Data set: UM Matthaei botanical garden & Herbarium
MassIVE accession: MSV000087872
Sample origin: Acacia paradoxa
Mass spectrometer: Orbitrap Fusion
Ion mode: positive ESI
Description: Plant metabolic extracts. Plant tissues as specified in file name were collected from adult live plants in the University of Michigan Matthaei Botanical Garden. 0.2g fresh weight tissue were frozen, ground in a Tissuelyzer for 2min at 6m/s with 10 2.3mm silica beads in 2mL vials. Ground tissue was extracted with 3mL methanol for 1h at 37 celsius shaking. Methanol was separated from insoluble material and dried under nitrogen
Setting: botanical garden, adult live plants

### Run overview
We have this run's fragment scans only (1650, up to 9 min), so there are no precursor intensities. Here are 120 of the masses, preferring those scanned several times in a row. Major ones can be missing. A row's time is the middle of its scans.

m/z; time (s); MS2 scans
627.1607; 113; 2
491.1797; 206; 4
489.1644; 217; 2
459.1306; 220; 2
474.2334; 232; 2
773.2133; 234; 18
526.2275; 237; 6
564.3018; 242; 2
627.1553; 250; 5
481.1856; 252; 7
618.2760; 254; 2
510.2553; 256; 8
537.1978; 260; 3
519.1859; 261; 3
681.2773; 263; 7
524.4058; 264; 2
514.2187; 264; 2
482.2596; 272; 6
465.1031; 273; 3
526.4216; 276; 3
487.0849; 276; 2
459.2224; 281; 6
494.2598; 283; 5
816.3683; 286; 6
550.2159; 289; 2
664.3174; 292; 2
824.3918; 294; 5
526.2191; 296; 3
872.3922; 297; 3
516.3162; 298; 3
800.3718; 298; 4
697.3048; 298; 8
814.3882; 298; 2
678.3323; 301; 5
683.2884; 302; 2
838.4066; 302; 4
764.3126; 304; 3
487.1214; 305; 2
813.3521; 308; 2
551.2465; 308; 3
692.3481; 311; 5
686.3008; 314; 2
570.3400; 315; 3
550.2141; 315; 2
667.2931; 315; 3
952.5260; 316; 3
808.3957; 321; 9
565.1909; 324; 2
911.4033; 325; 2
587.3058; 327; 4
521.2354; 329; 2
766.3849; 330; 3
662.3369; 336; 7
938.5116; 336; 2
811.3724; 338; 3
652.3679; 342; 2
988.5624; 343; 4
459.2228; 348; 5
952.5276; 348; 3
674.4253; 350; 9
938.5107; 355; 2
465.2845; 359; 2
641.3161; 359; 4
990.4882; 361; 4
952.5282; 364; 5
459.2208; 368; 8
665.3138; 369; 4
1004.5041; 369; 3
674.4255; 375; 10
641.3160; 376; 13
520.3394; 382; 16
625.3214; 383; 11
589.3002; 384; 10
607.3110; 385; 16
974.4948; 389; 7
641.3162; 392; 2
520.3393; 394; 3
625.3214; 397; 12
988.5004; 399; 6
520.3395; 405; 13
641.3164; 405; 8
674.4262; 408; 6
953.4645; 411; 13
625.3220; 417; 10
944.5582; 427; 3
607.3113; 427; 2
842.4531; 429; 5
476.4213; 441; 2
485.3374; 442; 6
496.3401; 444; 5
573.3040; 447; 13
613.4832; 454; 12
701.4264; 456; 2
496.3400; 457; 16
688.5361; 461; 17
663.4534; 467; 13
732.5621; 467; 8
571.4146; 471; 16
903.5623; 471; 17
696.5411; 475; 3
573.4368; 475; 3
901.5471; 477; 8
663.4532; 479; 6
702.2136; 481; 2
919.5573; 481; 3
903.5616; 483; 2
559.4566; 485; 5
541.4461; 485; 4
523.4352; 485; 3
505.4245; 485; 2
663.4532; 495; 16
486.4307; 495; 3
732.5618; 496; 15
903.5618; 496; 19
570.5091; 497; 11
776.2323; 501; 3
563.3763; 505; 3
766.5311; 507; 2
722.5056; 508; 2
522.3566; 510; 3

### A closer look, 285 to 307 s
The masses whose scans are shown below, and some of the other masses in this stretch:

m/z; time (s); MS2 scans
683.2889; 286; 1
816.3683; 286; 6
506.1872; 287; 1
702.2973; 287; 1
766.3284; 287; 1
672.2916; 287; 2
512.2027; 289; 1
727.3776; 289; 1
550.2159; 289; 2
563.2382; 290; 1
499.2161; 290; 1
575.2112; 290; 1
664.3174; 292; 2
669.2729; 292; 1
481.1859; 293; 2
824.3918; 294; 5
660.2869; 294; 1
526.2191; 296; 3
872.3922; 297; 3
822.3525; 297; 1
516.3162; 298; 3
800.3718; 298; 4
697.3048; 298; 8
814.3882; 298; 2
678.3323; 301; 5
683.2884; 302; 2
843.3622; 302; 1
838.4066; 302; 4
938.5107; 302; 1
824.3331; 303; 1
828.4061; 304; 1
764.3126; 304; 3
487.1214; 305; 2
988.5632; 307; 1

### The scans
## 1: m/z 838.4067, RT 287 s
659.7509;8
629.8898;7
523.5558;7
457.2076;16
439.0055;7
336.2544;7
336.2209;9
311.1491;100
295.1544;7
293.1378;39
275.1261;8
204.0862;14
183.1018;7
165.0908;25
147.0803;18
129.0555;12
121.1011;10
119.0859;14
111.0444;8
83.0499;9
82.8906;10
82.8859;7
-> Tentative composition C38H64NO19+.
Assigned peaks: 83.0499 = C5H7O+; 111.0444 = C6H7O2+; 119.0859 = C9H11+; 129.0555 = C6H9O3+; 147.0803 = C10H11O+; 165.0908 = C10H13O2+; 183.1018 = C10H15O3+; 204.0862 = C8H14NO5+; 293.1378 = C16H21O5+; 295.1544 = C16H23O5+; 311.1491 = C16H23O6+; 336.2544 = C20H34NO3+; 457.2076 = C22H33O10+

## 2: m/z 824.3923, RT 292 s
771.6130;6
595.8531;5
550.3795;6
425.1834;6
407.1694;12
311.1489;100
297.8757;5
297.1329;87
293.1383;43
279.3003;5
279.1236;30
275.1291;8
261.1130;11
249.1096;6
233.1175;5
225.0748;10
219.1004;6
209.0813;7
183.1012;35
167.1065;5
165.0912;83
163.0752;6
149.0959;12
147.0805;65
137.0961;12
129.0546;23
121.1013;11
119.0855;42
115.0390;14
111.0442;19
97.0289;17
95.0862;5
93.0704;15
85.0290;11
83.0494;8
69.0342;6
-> By mass alone: 119.0855 C9H11+, 115.0390 C5H7O3+, 97.0289 C5H5O2+, 95.0862 C7H11+, 93.0704 C7H9+, 85.0290 C4H5O2+, 83.0494 C5H7O+, 69.0342 C4H5O+.

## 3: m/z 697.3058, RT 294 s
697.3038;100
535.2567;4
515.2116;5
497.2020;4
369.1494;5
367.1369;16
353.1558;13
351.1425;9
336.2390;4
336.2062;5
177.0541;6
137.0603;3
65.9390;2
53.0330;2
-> Ion C32H50NaO15+, likely [M+Na]+ of C32H50O15; structure open. A better scan would help confirm this.
Assigned peaks: 137.0603 = C8H9O2+; 177.0541 = C10H9O3+; 336.2062 = C21H29NaO2+•; 351.1425 = C16H24NaO7+; 353.1558 = C25H21O2+; 367.1369 = C16H24NaO8+; 369.1494 = C25H21O3+; 535.2567 = C28H39O10+; 697.3038 = precursor

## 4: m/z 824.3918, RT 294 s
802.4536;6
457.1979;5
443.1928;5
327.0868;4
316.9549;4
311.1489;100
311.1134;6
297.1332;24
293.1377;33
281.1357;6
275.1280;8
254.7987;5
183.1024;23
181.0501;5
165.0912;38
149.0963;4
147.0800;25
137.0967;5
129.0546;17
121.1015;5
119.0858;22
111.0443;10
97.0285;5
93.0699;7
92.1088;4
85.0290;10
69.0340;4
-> By mass alone: 137.0967 C9H13O+, 119.0858 C9H11+, 111.0443 C6H7O2+, 93.0699 C7H9+, 85.0290 C4H5O2+.

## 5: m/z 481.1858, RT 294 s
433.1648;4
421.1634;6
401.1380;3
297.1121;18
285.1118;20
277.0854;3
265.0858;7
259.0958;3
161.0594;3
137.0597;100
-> Tentative composition C27H29O8+.
Assigned peaks: 137.0597 = C8H9O2+; 265.0858 = C17H13O3+; 285.1118 = C17H17O4+ loss of C10H12O4; 297.1121 = C18H17O4+ loss of C9H12O4

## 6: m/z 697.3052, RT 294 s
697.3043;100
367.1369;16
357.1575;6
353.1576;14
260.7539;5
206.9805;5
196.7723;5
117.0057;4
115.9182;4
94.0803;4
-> Ion formula C32H50NaO15+; adduct and structure open. A better scan would help confirm this.

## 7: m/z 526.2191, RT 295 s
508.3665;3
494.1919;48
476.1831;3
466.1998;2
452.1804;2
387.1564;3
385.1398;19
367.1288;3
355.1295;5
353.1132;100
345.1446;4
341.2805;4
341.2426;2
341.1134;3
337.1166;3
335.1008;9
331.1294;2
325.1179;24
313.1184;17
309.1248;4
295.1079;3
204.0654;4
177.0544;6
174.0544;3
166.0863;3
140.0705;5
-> Tentative composition C27H32N3O8+.
Assigned peaks: 140.0705 = C7H10NO2+; 177.0544 = C10H9O3+; 309.1248 = C18H17N2O3+; 313.1184 = C17H17N2O4+; 325.1179 = C18H17N2O4+; 345.1446 = C18H21N2O5+ loss of C9H11NO3; 353.1132 = C19H17N2O5+ loss of C8H15NO3; 355.1295 = C19H19N2O5+ loss of C8H13NO3; 385.1398 = C20H21N2O6+ loss of C7H11NO2; 494.1919 = C26H28N3O7+ loss of CH4O

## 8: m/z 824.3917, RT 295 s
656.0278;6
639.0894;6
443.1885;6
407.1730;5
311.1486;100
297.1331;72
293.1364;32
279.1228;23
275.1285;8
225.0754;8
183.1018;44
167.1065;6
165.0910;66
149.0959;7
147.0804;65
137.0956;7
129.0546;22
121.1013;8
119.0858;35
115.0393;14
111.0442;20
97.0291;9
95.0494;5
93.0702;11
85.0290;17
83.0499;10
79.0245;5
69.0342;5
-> By mass alone: 119.0858 C9H11+, 115.0393 C5H7O3+, 97.0291 C5H5O2+, 93.0702 C7H9+, 85.0290 C4H5O2+, 83.0499 C5H7O+.

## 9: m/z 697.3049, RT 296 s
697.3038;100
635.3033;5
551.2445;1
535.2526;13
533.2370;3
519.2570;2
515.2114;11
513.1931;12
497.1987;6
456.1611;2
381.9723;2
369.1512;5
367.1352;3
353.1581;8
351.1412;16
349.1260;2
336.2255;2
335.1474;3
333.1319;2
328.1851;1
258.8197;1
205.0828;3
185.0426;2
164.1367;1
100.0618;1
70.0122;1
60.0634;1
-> Ion C32H50NaO15+, likely [M+Na]+ of C32H50O15; structure open.
Assigned peaks: 185.0426 = C6H10NaO5+; 333.1319 = C16H22NaO6+; 335.1474 = C16H24NaO6+; 349.1260 = C16H22NaO7+; 351.1412 = C16H24NaO7+; 353.1581 = C16H26NaO7+; 367.1352 = C25H19O3+; 497.1987 = C22H34NaO11+; 513.1931 = C22H34NaO12+ loss of C10H16O3; 519.2570 = C26H40NaO9+ loss of C6H10O6; 533.2370 = C26H38NaO10+ loss of C6H12O5; 535.2526 = C26H40NaO10+ loss of C6H10O5; 635.3033 = C31H48NaO12+ loss of CH2O3; 697.3038 = precursor

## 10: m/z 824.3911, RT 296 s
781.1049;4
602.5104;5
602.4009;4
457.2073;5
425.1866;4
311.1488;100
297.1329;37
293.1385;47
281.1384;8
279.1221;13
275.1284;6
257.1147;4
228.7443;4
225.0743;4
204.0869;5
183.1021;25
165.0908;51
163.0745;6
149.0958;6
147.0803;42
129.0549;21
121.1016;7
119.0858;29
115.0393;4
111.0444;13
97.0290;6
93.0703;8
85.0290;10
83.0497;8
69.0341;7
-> By mass alone: 119.0858 C9H11+, 111.0444 C6H7O2+, 97.0290 C5H5O2+, 93.0703 C7H9+, 85.0290 C4H5O2+, 83.0497 C5H7O+, 69.0341 C4H5O+.

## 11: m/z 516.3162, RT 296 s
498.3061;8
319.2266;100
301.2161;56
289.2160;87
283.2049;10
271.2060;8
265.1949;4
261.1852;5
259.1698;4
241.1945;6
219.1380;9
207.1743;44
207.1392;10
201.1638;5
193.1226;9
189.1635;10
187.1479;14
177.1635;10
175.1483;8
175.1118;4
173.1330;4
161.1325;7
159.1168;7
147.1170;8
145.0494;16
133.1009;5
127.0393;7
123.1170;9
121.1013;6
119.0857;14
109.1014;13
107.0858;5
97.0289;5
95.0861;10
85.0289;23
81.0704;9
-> Ion C26H46NO9+, likely [M+NH4]+ of C26H42O9; structure open. Class: Prenol lipids.
Assigned peaks: 81.0704 = C6H9+; 85.0289 = C4H5O2+; 95.0861 = C7H11+; 97.0289 = C5H5O2+; 107.0858 = C8H11+; 109.1014 = C8H13+; 119.0857 = C9H11+; 123.1170 = C9H15+; 127.0393 = C6H7O3+; 133.1009 = C10H13+; 145.0494 = C6H9O4+; 147.1170 = C11H15+; 159.1168 = C12H15+; 161.1325 = C12H17+; 175.1118 = C12H15O+; 175.1483 = C13H19+; 177.1635 = C13H21+; 187.1479 = C14H19+; 189.1635 = C14H21+; 193.1226 = C12H17O2+; 201.1638 = C15H21+; 207.1392 = C13H19O2+; 207.1743 = C14H23O+; 219.1380 = C14H19O2+; 241.1945 = C18H25+; 259.1698 = C17H23O2+; 261.1852 = C17H25O2+; 265.1949 = C20H25+; 271.2060 = C19H27O+; 283.2049 = C20H27O+; 289.2160 = C19H29O2+; 319.2266 = C20H31O3+ loss of C6H15NO6; 498.3061 = C26H44NO8+ loss of H2O

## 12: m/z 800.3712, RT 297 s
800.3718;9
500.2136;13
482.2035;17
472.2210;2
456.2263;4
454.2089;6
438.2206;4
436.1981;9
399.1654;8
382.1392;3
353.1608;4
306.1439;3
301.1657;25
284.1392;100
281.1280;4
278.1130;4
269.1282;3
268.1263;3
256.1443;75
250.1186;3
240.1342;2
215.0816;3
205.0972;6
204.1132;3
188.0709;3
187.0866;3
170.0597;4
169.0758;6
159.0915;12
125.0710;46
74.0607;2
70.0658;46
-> Ion C40H50N9O9+, likely [M+H]+ of C40H49N9O9; structure open.
Possible structures for C40H49N9O9 [M+H]+ (probability): CC(O)C(NC(=O)C(CC(=O)O)NC(=O)C(Cc1c[nH]c2ccccc12)NC(=O)C1CCCN1)C(=O)N1CCCC1C(=O)NC(Cc1c[nH]c2ccccc12)C(N)=O (in silico) (0.12); something else (0.88)
Assigned peaks: 70.0658 = C4H8N+; 125.0710 = C6H9N2O+; 159.0915 = C10H11N2+; 169.0758 = C11H9N2+; 205.0972 = C11H13N2O2+; 256.1443 = C15H18N3O+; 284.1392 = C16H18N3O2+; 800.3718 = precursor

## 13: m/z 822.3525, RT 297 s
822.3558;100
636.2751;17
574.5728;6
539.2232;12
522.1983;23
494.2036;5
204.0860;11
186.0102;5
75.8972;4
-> Appears at about the same time as scan 12, and together they fit one molecule, C40H49N9O9, as [M+H]+ there and [M+Na]+ here. That would make the ion C40H49N9NaO9+.
Assigned peaks: 204.0860 = C7H11N5NaO+; 822.3558 = precursor

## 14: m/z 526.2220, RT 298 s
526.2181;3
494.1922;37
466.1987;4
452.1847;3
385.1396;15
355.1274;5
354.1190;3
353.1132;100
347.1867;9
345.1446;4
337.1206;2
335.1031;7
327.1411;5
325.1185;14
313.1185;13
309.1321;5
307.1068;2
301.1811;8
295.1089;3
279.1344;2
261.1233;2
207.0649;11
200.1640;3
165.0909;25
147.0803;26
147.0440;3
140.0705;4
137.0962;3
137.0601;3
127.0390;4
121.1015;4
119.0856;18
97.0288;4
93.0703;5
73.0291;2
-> Tentative composition C27H32N3O8+.
Assigned peaks: 93.0703 = C7H9+; 119.0856 = C9H11+; 127.0390 = C6H7O3+; 147.0803 = C10H11O+; 165.0909 = C10H13O2+; 207.0649 = C11H11O4+; 301.1811 = C19H25O3+; 313.1185 = C17H17N2O4+; 325.1185 = C18H17N2O4+; 335.1031 = C19H15N2O4+ loss of C8H17NO4; 345.1446 = C18H21N2O5+ loss of C9H11NO3; 347.1867 = C20H27O5+ loss of C7H5N3O3; 353.1132 = C19H17N2O5+ loss of C8H15NO3; 385.1396 = C20H21N2O6+ loss of C7H11NO2; 494.1922 = C26H28N3O7+ loss of CH4O; 526.2181 = precursor

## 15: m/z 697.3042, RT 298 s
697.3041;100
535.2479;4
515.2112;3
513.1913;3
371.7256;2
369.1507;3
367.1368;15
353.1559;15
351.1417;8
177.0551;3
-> Tentative composition C32H50NaO15+. A better scan would help confirm this.
Assigned peaks: 177.0551 = C10H9O3+; 351.1417 = C16H24NaO7+; 353.1559 = C25H21O2+; 367.1368 = C16H24NaO8+; 369.1507 = C25H21O3+; 697.3041 = precursor

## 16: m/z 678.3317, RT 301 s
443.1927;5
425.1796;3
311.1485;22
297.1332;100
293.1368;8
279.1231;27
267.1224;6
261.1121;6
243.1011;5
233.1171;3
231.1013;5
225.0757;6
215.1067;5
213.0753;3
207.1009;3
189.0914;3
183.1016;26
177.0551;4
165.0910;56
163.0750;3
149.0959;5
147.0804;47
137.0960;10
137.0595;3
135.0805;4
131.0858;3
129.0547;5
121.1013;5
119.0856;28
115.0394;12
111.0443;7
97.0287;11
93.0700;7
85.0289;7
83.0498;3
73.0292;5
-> Candidate ion formulas, none certain: C31H52NO15+, score 0.52. The first would be C31H48O15 as [M+NH4]+. Under C31H52NO15+: fragment formulas: 443.1927 C21H31O10+, 311.1485 C16H23O6+, 297.1332 C15H21O6+, 279.1231 C15H19O5+, 267.1224 C14H19O5+, 261.1121 C15H17O4+, 243.1011 C15H15O3+, 231.1013 C14H15O3+, 225.0757 C11H13O5+, 215.1067 C14H15O2+, 183.1016 C10H15O3+, 177.0551 C10H9O3+, 165.0910 C10H13O2+, 149.0959 C10H13O+, 147.0804 C10H11O+, 137.0960 C9H13O+, 135.0805 C9H11O+, 129.0547 C6H9O3+, 119.0856 C9H11+, 115.0394 C5H7O3+, 111.0443 C6H7O2+, 97.0287 C5H5O2+, 93.0700 C7H9+, 85.0289 C4H5O2+, 73.0292 C3H5O2+.

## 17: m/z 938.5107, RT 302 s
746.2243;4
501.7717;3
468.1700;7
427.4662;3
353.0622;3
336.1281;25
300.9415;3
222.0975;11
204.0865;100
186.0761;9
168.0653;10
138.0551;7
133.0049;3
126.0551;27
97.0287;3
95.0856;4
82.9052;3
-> Tentatively CC(=O)NC1C(OC2CCC3(C)C(CCC4(C)C3CC=C3C5CC(C)(C)C6CC5(C(=O)O6)C(O)CC34C)C2(C)C)OC(COC2OCC(O)C(O)C2OC2OCC(O)C(O)C2O)C(O)C1O or a related isomer (C48H75NO17, [M+H]+). Class: Prenol lipids.
Possible structures for C48H75NO17 [M+H]+ (probability): CC(=O)NC1C(OC2CCC3(C)C(CCC4(C)C3CC=C3C5CC(C)(C)C6CC5(C(=O)O6)C(O)CC34C)C2(C)C)OC(COC2OCC(O)C(O)C2OC2OCC(O)C(O)C2O)C(O)C1O (0.18); something else (0.82)
Assigned peaks: 126.0551 = C6H8NO2+; 138.0551 = C7H8NO2+; 168.0653 = C8H10NO3+; 186.0761 = C8H12NO4+; 204.0865 = C8H14NO5+; 222.0975 = C8H16NO6+; 336.1281 = C13H22NO9+

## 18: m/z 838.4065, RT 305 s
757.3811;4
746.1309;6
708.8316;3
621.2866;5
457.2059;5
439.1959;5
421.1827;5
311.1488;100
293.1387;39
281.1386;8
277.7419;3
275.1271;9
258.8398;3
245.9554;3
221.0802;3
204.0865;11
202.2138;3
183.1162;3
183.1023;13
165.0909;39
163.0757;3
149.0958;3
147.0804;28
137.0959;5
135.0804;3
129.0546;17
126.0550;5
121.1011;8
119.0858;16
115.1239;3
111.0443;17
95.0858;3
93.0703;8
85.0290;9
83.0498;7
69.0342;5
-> Tentative composition C38H64NO19+.
Assigned peaks: 69.0342 = C4H5O+; 83.0498 = C5H7O+; 85.0290 = C4H5O2+; 93.0703 = C7H9+; 111.0443 = C6H7O2+; 119.0858 = C9H11+; 129.0546 = C6H9O3+; 137.0959 = C9H13O+; 147.0804 = C10H11O+; 165.0909 = C10H13O2+; 183.1023 = C10H15O3+; 204.0865 = C8H14NO5+; 275.1271 = C16H19O4+; 281.1386 = C15H21O5+; 293.1387 = C16H21O5+; 311.1488 = C16H23O6+; 421.1827 = C29H25O3+; 439.1959 = C22H31O9+; 457.2059 = C22H33O10+

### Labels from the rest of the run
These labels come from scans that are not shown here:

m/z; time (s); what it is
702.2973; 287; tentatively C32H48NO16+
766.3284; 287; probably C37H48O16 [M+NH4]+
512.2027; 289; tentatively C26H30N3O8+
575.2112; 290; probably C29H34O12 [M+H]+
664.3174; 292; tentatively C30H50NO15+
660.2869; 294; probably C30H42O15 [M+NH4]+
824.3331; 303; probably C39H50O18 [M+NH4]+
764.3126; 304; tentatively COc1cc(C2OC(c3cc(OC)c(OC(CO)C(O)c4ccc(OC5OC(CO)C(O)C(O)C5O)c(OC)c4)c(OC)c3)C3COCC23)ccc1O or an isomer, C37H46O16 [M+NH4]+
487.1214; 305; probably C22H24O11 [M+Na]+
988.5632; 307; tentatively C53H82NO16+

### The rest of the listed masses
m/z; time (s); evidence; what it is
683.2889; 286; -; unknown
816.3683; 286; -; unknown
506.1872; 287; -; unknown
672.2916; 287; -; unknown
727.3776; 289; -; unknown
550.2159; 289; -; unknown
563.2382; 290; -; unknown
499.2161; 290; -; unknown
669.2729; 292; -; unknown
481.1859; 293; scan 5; tentatively C27H29O8+
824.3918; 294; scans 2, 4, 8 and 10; unknown
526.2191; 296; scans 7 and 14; tentatively C27H32N3O8+
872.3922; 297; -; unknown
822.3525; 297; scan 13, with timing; probably [M+Na]+ of the molecule that gives 800.3718 (C40H49N9O9)
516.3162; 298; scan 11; probably C26H42O9 [M+NH4]+
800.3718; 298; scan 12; probably C40H49N9O9 [M+H]+
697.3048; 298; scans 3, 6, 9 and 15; probably C32H50O15 [M+Na]+
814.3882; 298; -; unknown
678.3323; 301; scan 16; unknown
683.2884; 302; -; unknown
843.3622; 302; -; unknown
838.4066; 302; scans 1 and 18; tentatively C38H64NO19+
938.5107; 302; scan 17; tentatively CC(=O)NC1C(OC2CCC3(C)C(CCC4(C)C3CC=C3C5CC(C)(C)C6CC5(C(=O)O6)C(O)CC34C)C2(C)C)OC(COC2OCC(O)C(O)C2OC2OCC(O)C(O)C2O)C(O)C1O or an isomer, C48H75NO17 [M+H]+
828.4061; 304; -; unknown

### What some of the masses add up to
- At 298 s, 2 masses probably come from one molecule, C40H49N9O9: 800.3718 [M+H]+ and 822.3525 [M+Na]+.